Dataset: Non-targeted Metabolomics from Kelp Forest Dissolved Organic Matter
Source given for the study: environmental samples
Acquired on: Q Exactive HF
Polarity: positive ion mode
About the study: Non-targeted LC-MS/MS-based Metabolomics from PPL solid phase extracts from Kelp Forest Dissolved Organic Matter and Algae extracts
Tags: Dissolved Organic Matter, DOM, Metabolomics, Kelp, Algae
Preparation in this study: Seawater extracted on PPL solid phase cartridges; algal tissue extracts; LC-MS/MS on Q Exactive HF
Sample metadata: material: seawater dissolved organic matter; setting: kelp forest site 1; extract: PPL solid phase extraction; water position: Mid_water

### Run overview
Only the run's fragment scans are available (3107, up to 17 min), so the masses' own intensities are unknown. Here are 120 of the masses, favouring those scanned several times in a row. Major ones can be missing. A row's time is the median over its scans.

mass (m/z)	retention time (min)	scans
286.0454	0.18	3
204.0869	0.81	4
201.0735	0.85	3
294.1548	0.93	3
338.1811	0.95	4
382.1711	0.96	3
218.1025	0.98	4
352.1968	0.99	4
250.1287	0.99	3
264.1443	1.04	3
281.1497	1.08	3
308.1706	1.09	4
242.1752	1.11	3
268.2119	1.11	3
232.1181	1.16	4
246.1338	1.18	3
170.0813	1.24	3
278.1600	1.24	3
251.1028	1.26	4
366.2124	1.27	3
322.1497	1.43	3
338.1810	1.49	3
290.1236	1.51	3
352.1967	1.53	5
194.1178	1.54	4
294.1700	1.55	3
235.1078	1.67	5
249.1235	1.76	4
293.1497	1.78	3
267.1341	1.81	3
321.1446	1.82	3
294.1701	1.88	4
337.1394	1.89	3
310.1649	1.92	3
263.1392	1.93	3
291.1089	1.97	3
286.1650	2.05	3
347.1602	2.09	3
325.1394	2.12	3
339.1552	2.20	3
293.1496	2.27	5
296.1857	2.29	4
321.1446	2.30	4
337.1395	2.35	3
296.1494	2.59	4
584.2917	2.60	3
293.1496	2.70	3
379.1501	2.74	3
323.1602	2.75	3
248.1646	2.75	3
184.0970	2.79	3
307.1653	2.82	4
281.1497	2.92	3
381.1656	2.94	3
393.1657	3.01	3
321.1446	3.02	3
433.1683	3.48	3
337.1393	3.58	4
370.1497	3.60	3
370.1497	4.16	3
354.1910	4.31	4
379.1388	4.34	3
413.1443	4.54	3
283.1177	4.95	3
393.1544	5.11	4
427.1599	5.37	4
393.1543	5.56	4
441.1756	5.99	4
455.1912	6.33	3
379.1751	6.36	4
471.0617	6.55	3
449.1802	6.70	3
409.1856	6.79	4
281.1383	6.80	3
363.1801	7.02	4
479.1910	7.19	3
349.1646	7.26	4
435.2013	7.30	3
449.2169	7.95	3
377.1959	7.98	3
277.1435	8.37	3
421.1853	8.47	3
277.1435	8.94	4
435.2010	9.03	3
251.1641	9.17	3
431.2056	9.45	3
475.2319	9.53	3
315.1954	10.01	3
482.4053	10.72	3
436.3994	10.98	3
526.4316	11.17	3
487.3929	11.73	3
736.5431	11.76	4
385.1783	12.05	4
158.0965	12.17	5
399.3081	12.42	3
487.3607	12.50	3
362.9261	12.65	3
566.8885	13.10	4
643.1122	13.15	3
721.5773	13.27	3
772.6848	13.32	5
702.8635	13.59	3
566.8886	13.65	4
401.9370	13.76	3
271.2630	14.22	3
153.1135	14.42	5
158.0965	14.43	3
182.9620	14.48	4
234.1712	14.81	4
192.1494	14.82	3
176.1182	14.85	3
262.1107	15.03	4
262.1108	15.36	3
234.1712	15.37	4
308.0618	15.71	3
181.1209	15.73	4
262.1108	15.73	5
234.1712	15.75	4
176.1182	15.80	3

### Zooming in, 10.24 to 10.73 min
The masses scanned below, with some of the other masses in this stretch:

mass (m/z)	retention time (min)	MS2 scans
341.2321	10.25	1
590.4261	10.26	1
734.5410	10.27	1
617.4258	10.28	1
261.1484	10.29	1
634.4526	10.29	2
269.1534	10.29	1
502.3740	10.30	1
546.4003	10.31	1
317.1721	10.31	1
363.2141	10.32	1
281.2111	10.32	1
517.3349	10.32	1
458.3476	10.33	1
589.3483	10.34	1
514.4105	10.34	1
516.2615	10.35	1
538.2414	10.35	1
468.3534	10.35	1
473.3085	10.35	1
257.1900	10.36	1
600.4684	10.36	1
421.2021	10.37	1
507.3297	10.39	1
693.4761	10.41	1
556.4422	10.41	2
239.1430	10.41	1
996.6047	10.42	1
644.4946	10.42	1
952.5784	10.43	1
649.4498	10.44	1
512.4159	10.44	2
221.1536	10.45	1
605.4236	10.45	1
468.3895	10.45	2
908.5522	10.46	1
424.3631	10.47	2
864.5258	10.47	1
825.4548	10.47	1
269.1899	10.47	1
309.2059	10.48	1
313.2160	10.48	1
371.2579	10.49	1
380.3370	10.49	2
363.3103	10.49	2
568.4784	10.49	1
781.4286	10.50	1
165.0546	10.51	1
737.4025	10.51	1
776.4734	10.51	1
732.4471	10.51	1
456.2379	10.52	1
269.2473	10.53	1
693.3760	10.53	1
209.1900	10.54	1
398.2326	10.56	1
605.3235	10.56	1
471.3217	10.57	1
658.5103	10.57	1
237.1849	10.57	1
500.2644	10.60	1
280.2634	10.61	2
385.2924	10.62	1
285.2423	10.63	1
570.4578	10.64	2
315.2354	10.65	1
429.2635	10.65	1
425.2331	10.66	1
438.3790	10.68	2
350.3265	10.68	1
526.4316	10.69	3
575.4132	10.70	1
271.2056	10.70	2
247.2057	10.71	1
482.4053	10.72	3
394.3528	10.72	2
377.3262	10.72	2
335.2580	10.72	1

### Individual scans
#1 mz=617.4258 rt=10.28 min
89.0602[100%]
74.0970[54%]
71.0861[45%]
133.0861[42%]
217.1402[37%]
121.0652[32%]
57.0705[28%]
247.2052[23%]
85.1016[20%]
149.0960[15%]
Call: Likely Nonoxynol-9, CCCCCCCCCc1ccc(OCCOCCOCCOCCOCCOCCOCCOCCOCCO)cc1 (C33H60O10, [M+H]+). (p = 0.71). Likely class: Phenol ethers.
Fragment ions:
  247.2052 = C17H27O+ (*CCOc1ccc(CCCCCCCCC)cc1)
  149.0960 = C10H13O+
  133.0861 = C6H13O3+ (*CCOCCOCCO)
  121.0652 = C8H9O+
  89.0602 = C4H9O2+ (*CCOCCO)
  85.1016 = C6H13+ (*CCCCCC)
  71.0861 = C5H11+ (*CCCCC)
  57.0705 = C4H9+ (*CCCC)
Chance of each structure for C33H60O10 [M+H]+:
  Nonoxynol-9, CCCCCCCCCc1ccc(OCCOCCOCCOCCOCCOCCOCCOCCOCCO)cc1 0.71
  CCC(C)CC(C)(CC)c1ccc(OCCOCCOCCOCCOCCOCCOCCOCCOCCO)cc1 0.04
  not listed 0.25

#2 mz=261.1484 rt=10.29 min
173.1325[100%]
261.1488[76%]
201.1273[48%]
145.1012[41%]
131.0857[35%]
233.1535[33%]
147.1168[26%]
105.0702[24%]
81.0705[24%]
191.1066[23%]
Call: Ion formula C16H21O3+; adduct and structure open. (p = 1.00). Likely class: Prenol lipids.
Fragment ions:
  261.1488 = precursor
  233.1535 = C15H21O2+
  201.1273 = C14H17O+
  191.1066 = C12H15O2+
  173.1325 = C13H17+
  147.1168 = C11H15+
  145.1012 = C11H13+
  131.0857 = C10H11+
  105.0702 = C8H9+
  81.0705 = C6H9+

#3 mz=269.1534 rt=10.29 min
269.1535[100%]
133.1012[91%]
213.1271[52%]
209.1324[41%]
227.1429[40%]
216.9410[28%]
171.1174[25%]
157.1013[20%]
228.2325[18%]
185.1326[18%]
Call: Ion formula C18H21O2+; adduct and structure open. (p = 1.00).
Fragment ions:
  269.1535 = precursor
  227.1429 = C16H19O+
  213.1271 = C15H17O+
  209.1324 = C16H17+
  185.1326 = C14H17+
  171.1174 = C13H15+
  157.1013 = C12H13+
  133.1012 = C10H13+

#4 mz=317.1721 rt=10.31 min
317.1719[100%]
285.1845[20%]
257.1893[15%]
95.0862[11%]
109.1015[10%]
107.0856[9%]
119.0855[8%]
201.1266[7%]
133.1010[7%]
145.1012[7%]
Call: Ion formula probably C17H26NaO4+. (p = 0.57).
Fragment ions:
  317.1719 = precursor
  145.1012 = C11H13+
  133.1010 = C10H13+
  119.0855 = C9H11+
  109.1015 = C8H13+
  107.0856 = C8H11+
  95.0862 = C7H11+
Chance of each structure for C17H26O4 [M+Na]+:
  Phytuberin, CC(=O)OC(C)(C)C1CCC2(C)COC3(C)C=COC23C1 0.11
  not listed 0.89

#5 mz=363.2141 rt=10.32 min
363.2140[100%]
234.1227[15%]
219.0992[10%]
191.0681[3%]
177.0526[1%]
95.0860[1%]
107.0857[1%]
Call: Ion formula probably C19H32NaO5+. This ion alone may not settle the call. (p = 0.79).
Fragment ions:
  363.2140 = precursor
  219.0992 = C11H16NaO3+
  191.0681 = C9H12NaO3+
  177.0526 = C8H10NaO3+

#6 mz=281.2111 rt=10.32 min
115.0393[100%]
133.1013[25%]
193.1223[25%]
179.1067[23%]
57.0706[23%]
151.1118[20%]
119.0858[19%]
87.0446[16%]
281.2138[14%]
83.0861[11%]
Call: Ion formula C17H29O3+; adduct and structure open. (p = 0.96).
Fragment ions:
  281.2138 = precursor
  193.1223 = C12H17O2+
  179.1067 = C11H15O2+
  151.1118 = C10H15O+
  133.1013 = C10H13+
  119.0858 = C9H11+
  115.0393 = C5H7O3+
  87.0446 = C4H7O2+
  83.0861 = C6H11+
  57.0706 = C4H9+

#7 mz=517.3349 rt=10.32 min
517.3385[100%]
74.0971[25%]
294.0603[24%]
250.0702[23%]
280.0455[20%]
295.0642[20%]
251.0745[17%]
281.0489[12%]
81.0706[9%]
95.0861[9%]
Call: Small ions: 95.0861 C7H11+. Formula: undetermined. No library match.

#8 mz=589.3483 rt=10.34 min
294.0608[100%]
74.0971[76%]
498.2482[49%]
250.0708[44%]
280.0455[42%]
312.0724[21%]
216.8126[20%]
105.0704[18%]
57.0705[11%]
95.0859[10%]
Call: Small ions: 105.0704 C8H9+, 95.0859 C7H11+, 74.0971 C4H12N+. Ranked ion formulas (unconfirmed): C32H49N2O8+ 0.25. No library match.

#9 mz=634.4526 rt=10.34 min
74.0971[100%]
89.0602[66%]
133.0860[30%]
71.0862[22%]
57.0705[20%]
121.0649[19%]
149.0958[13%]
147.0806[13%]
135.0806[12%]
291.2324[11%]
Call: Elutes with scan 1, and the two masses fit one molecule, C33H60O10, as [M+H]+ there and [M+NH4]+ here. The ion is then C33H64NO10+.
Fragment ions:
  291.2324 = C19H31O2+
  149.0958 = C10H13O+
  147.0806 = C10H11O+
  135.0806 = C9H11O+
  133.0860 = C6H13O3+
  121.0649 = C8H9O+
  89.0602 = C4H9O2+
  71.0862 = C5H11+
  57.0705 = C4H9+

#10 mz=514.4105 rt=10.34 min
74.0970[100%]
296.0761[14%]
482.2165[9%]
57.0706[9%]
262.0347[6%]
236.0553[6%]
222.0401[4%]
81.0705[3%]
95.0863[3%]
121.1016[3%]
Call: Small ions: 74.0970 C4H12N+. Ranked ion formulas (unconfirmed): C29H56NO6+ 0.72. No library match.

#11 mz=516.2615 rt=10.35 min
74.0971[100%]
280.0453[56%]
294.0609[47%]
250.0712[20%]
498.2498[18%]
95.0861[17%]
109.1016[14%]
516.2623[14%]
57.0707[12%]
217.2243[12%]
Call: Small ions: 109.1016 C8H13+, 95.0861 C7H11+. Formula: undetermined. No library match.

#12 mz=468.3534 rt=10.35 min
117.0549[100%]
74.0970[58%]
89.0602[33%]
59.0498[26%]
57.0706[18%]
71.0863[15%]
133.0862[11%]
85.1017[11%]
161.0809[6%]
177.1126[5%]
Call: Ion formula C23H50NO8+; adduct and structure open. (p = 1.00). Likely class: Carboxylic acids and derivatives.
Fragment ions:
  177.1126 = C8H17O4+
  161.0809 = C7H13O4+
  133.0862 = C6H13O3+
  117.0549 = C5H9O3+
  89.0602 = C4H9O2+
  85.1017 = C6H13+
  71.0863 = C5H11+
  59.0498 = C3H7O+
  57.0706 = C4H9+

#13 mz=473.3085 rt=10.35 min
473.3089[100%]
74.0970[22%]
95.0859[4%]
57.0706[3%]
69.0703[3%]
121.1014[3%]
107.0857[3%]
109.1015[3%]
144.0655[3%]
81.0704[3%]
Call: Ion formula C23H46NaO8+; adduct and structure open. This ion alone may not settle the call.

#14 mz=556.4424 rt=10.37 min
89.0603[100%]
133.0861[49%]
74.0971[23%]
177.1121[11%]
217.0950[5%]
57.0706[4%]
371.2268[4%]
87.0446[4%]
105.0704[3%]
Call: Ion formula C28H62NO9+; adduct and structure open. (p = 1.00).
Fragment ions:
  177.1121 = C8H17O4+
  133.0861 = C6H13O3+
  89.0603 = C4H9O2+
  57.0706 = C4H9+

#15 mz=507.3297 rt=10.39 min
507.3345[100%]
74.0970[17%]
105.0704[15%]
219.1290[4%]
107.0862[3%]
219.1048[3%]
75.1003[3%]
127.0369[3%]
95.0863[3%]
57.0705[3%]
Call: Small ions: 105.0704 C8H9+, 74.0970 C4H12N+. Formula: undetermined. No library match.

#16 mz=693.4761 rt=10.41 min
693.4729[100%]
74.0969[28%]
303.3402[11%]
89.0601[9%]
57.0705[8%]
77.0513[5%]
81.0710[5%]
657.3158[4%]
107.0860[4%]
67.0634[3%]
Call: Small ions: 107.0860 C8H11+, 89.0601 C4H9O2+, 74.0969 C4H12N+. Formula: undetermined. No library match.

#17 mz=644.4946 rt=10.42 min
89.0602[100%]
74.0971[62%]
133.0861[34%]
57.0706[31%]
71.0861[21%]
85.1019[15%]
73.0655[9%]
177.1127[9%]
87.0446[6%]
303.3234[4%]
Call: Ion formula C32H70NO11+; adduct and structure open. (p = 0.99). Likely class: Organooxygen compounds.
Fragment ions:
  177.1127 = C8H17O4+
  133.0861 = C6H13O3+
  89.0602 = C4H9O2+
  87.0446 = C4H7O2+
  85.1019 = C6H13+
  73.0655 = C4H9O+
  71.0861 = C5H11+
  57.0706 = C4H9+

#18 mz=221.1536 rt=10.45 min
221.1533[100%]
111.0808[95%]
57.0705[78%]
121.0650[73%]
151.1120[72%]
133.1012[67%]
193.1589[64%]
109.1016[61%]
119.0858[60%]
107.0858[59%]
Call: Ion formula C14H21O2+; adduct and structure open. (p = 1.00).
Fragment ions:
  221.1533 = precursor
  193.1589 = C13H21O+
  151.1120 = C10H15O+
  133.1012 = C10H13+
  121.0650 = C8H9O+
  119.0858 = C9H11+
  111.0808 = C7H11O+
  109.1016 = C8H13+
  107.0858 = C8H11+
  57.0705 = C4H9+

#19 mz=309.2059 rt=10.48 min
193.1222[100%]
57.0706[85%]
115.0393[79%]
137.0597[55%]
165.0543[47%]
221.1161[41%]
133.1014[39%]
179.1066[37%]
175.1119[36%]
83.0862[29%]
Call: Ion formula C18H29O4+; adduct and structure open. (p = 1.00).
Fragment ions:
  193.1222 = C12H17O2+
  179.1066 = C11H15O2+
  175.1119 = C12H15O+
  165.0543 = C9H9O3+
  137.0597 = C8H9O2+
  133.1014 = C10H13+
  115.0393 = C5H7O3+
  83.0862 = C6H11+
  57.0706 = C4H9+

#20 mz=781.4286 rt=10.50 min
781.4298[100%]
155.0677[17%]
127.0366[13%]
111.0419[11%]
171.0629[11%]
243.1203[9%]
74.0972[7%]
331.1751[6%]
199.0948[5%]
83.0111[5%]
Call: Formula: undetermined. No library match.

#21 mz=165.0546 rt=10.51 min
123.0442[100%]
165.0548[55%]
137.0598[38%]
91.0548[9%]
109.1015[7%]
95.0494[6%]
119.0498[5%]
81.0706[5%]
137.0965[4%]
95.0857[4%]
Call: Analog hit: 3-(2-hydroxyphenyl)propanoate | O=C(O)CCc1ccccc1O | [M+H-H2O]+ | delta +15.9949 | +O. That gives C9H9O3+. Reads as an extra oxygen (hydroxylated or oxidized form). The formula is firmer than the structure.
Fragment ions:
  165.0548 = precursor
  137.0598 = C8H9O2+
  123.0442 = C7H7O2+
  119.0498 = C8H7O+
  95.0494 = C6H7O+
  91.0548 = C7H7+

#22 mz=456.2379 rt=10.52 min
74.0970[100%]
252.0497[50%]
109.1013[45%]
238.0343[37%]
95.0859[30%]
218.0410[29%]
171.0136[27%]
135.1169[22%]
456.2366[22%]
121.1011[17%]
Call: Ion formula probably C26H34NO6+. (p = 0.50).
Fragment ions:
  456.2366 = precursor
  252.0497 = C11H10NO6+
  238.0343 = C10H8NO6+
  135.1169 = C10H15+
  121.1011 = C9H13+
  109.1013 = C8H13+
  95.0859 = C7H11+
  74.0970 = C4H12N+

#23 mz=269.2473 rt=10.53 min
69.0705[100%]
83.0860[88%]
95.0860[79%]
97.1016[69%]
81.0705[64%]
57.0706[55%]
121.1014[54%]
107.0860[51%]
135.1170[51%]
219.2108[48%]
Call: Ion formula C17H33O2+; adduct and structure open. (p = 1.00). Likely class: Fatty Acyls.
Fragment ions:
  219.2108 = C16H27+
  135.1170 = C10H15+
  121.1014 = C9H13+
  107.0860 = C8H11+
  97.1016 = C7H13+
  95.0860 = C7H11+
  83.0860 = C6H11+
  81.0705 = C6H9+
  69.0705 = C5H9+
  57.0706 = C4H9+
Chance of each structure for C17H34O3 [M+H-H2O]+:
  methyl 7-hydroxyhexadecanoate, CCCCCCCCCC(O)CCCCCC(=O)OC 0.07
  methyl 10-hydroxyhexadecanoate, CCCCCCC(O)CCCCCCCCC(=O)OC 0.07
  methyl 8-hydroxyhexadecanoate, CCCCCCCCC(O)CCCCCCC(=O)OC 0.06
  methyl 6-hydroxyhexadecanoate, CCCCCCCCCCC(O)CCCCC(=O)OC 0.05
  methyl 9-hydroxyhexadecanoate, CCCCCCCC(O)CCCCCCCC(=O)OC 0.03
  not listed 0.72

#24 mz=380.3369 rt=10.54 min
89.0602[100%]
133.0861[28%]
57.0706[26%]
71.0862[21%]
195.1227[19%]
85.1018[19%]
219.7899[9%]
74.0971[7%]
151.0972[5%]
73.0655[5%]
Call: Likely 3,6,9,12-Tetraoxatetracosan-1-ol, CCCCCCCCCCCCOCCOCCOCCOCCO or a close isomer (C20H42O5, [M+NH4]+). (p = 0.80). Likely class: Organooxygen compounds.
Fragment ions:
  195.1227 = C8H19O5+
  151.0972 = C6H15O4+
  85.1018 = C6H13+
  73.0655 = C4H9O+
  71.0862 = C5H11+
  57.0706 = C4H9+

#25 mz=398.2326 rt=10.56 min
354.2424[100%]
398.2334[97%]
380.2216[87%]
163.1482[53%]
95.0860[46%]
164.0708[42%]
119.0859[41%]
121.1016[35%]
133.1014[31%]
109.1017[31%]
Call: Ion formula C24H32NO4+; adduct and structure open. (p = 0.99).
Fragment ions:
  398.2334 = precursor
  380.2216 = C24H30NO3+
  354.2424 = C23H32NO2+
  164.0708 = C9H10NO2+
  163.1482 = C12H19+
  133.1014 = C10H13+
  121.1016 = C9H13+
  119.0859 = C9H11+
  109.1017 = C8H13+
  95.0860 = C7H11+

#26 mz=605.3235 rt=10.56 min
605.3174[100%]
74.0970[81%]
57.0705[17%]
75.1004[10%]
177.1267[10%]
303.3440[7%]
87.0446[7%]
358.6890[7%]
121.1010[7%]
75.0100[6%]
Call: Small ions: 121.1010 C9H13+, 87.0446 C4H7O2+, 74.0970 C4H12N+. Formula: undetermined. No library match.

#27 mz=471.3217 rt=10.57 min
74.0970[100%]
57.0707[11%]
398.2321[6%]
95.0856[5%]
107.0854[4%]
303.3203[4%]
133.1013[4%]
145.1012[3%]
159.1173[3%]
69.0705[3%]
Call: Ranked ion formulas (unconfirmed): C28H43N2O4+ 0.62. Top candidate: [M+H]+ of C28H42N2O4. Assuming C28H43N2O4+: fragments: 398.2321 C24H32NO4+, 107.0854 C8H11+, 95.0856 C7H11+, 74.0970 C4H12N+, 57.0707 C4H9+. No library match.

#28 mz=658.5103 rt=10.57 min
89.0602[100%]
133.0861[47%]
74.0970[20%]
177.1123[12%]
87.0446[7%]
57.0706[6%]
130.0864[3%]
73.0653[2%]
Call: Ion formula C33H72NO11+; adduct and structure open. (p = 0.97). Likely class: Organooxygen compounds.
Fragment ions:
  177.1123 = C8H17O4+
  133.0861 = C6H13O3+
  89.0602 = C4H9O2+
  87.0446 = C4H7O2+
  57.0706 = C4H9+

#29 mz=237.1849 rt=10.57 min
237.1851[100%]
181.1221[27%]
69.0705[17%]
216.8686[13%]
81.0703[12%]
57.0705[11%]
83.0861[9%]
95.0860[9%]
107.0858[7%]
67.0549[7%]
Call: Ion C15H25O2+, likely [M+H]+ of C15H24O2; structure open. (p = 0.83).
Fragment ions:
  237.1851 = precursor
  181.1221 = C11H17O2+
  107.0858 = C8H11+
  95.0860 = C7H11+
  83.0861 = C6H11+
  81.0703 = C6H9+
  69.0705 = C5H9+
  67.0549 = C5H7+
  57.0705 = C4H9+

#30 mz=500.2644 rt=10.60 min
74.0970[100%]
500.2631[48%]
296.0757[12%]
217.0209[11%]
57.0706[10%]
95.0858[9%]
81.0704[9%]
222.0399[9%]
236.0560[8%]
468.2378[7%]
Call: Ion C28H38NO7+, likely [M+H]+ of C28H37NO7; structure open. (p = 0.90).
Fragment ions:
  500.2631 = precursor
  468.2378 = C27H34NO6+
  236.0560 = C11H10NO5+
  222.0399 = C10H8NO5+
  95.0858 = C7H11+
  81.0704 = C6H9+
  74.0970 = C4H12N+
  57.0706 = C4H9+

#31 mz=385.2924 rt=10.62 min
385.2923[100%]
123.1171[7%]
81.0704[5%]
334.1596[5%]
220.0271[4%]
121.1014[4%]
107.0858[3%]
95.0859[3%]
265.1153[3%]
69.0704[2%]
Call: Tentatively 3,6,9,12-Tetraoxatetracosan-1-ol, CCCCCCCCCCCCOCCOCCOCCOCCO or a related isomer (C20H42O5, [M+Na]+). (p = 0.70). Likely class: Organooxygen compounds. This ion alone may not settle the call.
Fragment ions:
  385.2923 = precursor
  123.1171 = C9H15+
  121.1014 = C9H13+
  107.0858 = C8H11+
  95.0859 = C7H11+
  81.0704 = C6H9+
  69.0704 = C5H9+

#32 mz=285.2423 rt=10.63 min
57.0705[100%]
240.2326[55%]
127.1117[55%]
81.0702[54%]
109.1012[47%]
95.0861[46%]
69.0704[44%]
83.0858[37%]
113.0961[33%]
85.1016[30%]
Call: Ion C17H33O3+, likely [M+H]+ of C17H32O3; structure open. (p = 0.83).
Fragment ions:
  127.1117 = C8H15O+
  113.0961 = C7H13O+
  109.1012 = C8H13+
  95.0861 = C7H11+
  85.1016 = C6H13+
  83.0858 = C6H11+
  81.0702 = C6H9+
  69.0704 = C5H9+
  57.0705 = C4H9+

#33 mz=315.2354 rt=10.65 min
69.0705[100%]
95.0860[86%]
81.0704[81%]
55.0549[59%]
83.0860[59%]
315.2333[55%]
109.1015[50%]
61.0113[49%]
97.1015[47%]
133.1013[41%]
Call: Small ions: 109.1015 C8H13+, 97.1015 C7H13+, 95.0860 C7H11+, 83.0860 C6H11+, 81.0704 C6H9+. Formula: undetermined. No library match.

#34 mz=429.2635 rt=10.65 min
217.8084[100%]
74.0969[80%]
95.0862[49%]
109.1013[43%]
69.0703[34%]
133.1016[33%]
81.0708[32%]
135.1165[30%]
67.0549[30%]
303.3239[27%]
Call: Ion formula probably C26H37O5+. (p = 0.55).
Fragment ions:
  135.1165 = C10H15+
  133.1016 = C10H13+
  109.1013 = C8H13+
  95.0862 = C7H11+
  81.0708 = C6H9+
  69.0703 = C5H9+
  67.0549 = C5H7+

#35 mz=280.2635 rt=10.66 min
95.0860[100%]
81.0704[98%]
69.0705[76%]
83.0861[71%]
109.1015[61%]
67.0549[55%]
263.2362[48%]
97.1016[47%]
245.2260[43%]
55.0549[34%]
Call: Tentatively the lipid FA 18:2 amide (C18H33NO, [M+H]+). (p = 0.66).
Fragment ions:
  245.2260 = C18H29+
  109.1015 = C8H13+
  97.1016 = C7H13+
  95.0860 = C7H11+
  83.0861 = C6H11+
  81.0704 = C6H9+
  69.0705 = C5H9+
  67.0549 = C5H7+
  55.0549 = C4H7+

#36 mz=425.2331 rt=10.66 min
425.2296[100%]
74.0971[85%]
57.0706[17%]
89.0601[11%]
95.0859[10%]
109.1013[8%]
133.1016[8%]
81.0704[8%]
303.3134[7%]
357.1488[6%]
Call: Small ions: 133.1016 C10H13+, 109.1013 C8H13+, 95.0859 C7H11+, 89.0601 C4H9O2+, 81.0704 C6H9+. Formula: undetermined. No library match.

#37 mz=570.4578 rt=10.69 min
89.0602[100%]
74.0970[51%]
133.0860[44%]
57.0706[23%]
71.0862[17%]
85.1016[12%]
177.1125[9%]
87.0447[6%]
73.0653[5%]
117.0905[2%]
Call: Ion formula C29H64NO9+; adduct and structure open. (p = 1.00). Likely class: Organooxygen compounds.
Fragment ions:
  177.1125 = C8H17O4+
  133.0860 = C6H13O3+
  89.0602 = C4H9O2+
  87.0447 = C4H7O2+
  85.1016 = C6H13+
  73.0653 = C4H9O+
  71.0862 = C5H11+
  57.0706 = C4H9+

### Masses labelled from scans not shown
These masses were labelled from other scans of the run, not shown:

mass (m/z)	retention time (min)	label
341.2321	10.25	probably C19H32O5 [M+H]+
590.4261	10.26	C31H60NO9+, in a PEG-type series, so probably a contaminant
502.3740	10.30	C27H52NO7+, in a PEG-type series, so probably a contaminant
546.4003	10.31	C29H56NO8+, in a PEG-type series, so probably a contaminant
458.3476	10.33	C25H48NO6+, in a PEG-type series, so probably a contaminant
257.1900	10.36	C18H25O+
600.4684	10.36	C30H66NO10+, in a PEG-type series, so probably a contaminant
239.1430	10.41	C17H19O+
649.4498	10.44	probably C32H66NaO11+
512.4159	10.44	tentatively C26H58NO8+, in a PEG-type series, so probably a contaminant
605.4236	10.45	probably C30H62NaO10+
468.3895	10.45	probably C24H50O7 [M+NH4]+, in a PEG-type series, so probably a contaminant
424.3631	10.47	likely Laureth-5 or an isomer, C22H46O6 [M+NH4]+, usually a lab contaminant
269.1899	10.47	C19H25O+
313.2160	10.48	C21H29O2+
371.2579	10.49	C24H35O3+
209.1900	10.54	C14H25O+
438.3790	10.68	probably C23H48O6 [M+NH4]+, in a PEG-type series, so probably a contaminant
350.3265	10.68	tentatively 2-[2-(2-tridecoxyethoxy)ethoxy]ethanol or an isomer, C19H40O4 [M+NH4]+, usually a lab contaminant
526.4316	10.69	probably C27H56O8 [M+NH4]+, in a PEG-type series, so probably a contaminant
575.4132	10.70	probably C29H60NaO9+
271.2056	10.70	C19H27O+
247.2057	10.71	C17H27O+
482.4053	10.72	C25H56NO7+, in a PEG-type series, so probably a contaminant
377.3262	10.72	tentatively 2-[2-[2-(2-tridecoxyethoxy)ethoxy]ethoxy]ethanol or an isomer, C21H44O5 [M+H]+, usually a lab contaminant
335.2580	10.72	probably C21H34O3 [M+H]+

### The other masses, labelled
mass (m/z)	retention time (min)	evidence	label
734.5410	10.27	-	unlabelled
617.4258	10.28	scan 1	likely Nonoxynol-9, C33H60O10 [M+H]+, usually a lab contaminant
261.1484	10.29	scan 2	C16H21O3+
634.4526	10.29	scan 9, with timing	probably [M+NH4]+ of the molecule that gives 617.4258 (likely Nonoxynol-9), usually a lab contaminant
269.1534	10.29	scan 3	C18H21O2+
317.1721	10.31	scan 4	tentatively C17H26NaO4+
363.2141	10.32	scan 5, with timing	probably [M+Na]+ of the molecule that gives 341.2321 (C19H32O5)
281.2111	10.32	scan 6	C17H29O3+
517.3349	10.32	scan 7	unlabelled
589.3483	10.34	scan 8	unlabelled
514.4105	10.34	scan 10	unlabelled
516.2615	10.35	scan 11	unlabelled
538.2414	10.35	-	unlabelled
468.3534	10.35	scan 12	C23H50NO8+
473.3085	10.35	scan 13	probably C23H46NaO8+
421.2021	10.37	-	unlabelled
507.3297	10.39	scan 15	unlabelled
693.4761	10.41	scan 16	unlabelled
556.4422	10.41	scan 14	C28H62NO9+, in a PEG-type series, so probably a contaminant
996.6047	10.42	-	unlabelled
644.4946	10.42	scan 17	C32H70NO11+, in a PEG-type series, so probably a contaminant
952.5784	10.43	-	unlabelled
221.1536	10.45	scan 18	C14H21O2+
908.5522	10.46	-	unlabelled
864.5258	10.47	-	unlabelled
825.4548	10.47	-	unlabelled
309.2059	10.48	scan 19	C18H29O4+
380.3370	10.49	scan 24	likely 3,6,9,12-Tetraoxatetracosan-1-ol or an isomer, C20H42O5 [M+NH4]+, usually a lab contaminant
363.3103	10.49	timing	probably [M+H]+ of the molecule that gives 380.3370 (likely 3,6,9,12-Tetraoxatetracosan-1-ol or an isomer), usually a lab contaminant
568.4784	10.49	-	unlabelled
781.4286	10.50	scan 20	unlabelled
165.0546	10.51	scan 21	C9H9O3+
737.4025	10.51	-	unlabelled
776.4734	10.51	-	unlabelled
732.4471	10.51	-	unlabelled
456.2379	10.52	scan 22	tentatively C26H34NO6+
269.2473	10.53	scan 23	C17H33O2+
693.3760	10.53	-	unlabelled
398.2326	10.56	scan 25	C24H32NO4+
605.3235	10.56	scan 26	unlabelled
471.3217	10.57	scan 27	unlabelled
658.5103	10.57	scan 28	C33H72NO11+
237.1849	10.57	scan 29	probably C15H24O2 [M+H]+
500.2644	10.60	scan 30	probably C28H37NO7 [M+H]+
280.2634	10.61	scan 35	tentatively FA 18:2 amide, C18H33NO [M+H]+
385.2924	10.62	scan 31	tentatively 3,6,9,12-Tetraoxatetracosan-1-ol or an isomer, C20H42O5 [M+Na]+, usually a lab contaminant
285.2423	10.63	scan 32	probably C17H32O3 [M+H]+
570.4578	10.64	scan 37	C29H64NO9+, in a PEG-type series, so probably a contaminant
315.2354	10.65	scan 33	unlabelled
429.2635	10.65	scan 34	tentatively C26H37O5+
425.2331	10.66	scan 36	unlabelled
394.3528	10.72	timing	probably [M+NH4]+ of the molecule that gives 377.3262 (C21H44O5), usually a lab contaminant

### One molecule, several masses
- At 10.25 min, 2 masses probably come from one molecule, C19H32O5: 341.2321 [M+H]+ and 363.2141 [M+Na]+.
- At 10.28 min, 2 masses probably come from one molecule, likely Nonoxynol-9 (C33H60O10), usually a lab contaminant: 617.4258 [M+H]+ and 634.4526 [M+NH4]+.
- At 10.49 min, 2 masses probably come from one molecule, likely 3,6,9,12-Tetraoxatetracosan-1-ol or an isomer (C20H42O5), usually a lab contaminant: 380.3370 [M+NH4]+ and 363.3103 [M+H]+.
- At 10.72 min, 2 masses probably come from one molecule, tentatively 2-[2-[2-(2-tridecoxyethoxy)ethoxy]ethoxy]ethanol or an isomer (C21H44O5), usually a lab contaminant: 377.3262 [M+H]+ and 394.3528 [M+NH4]+.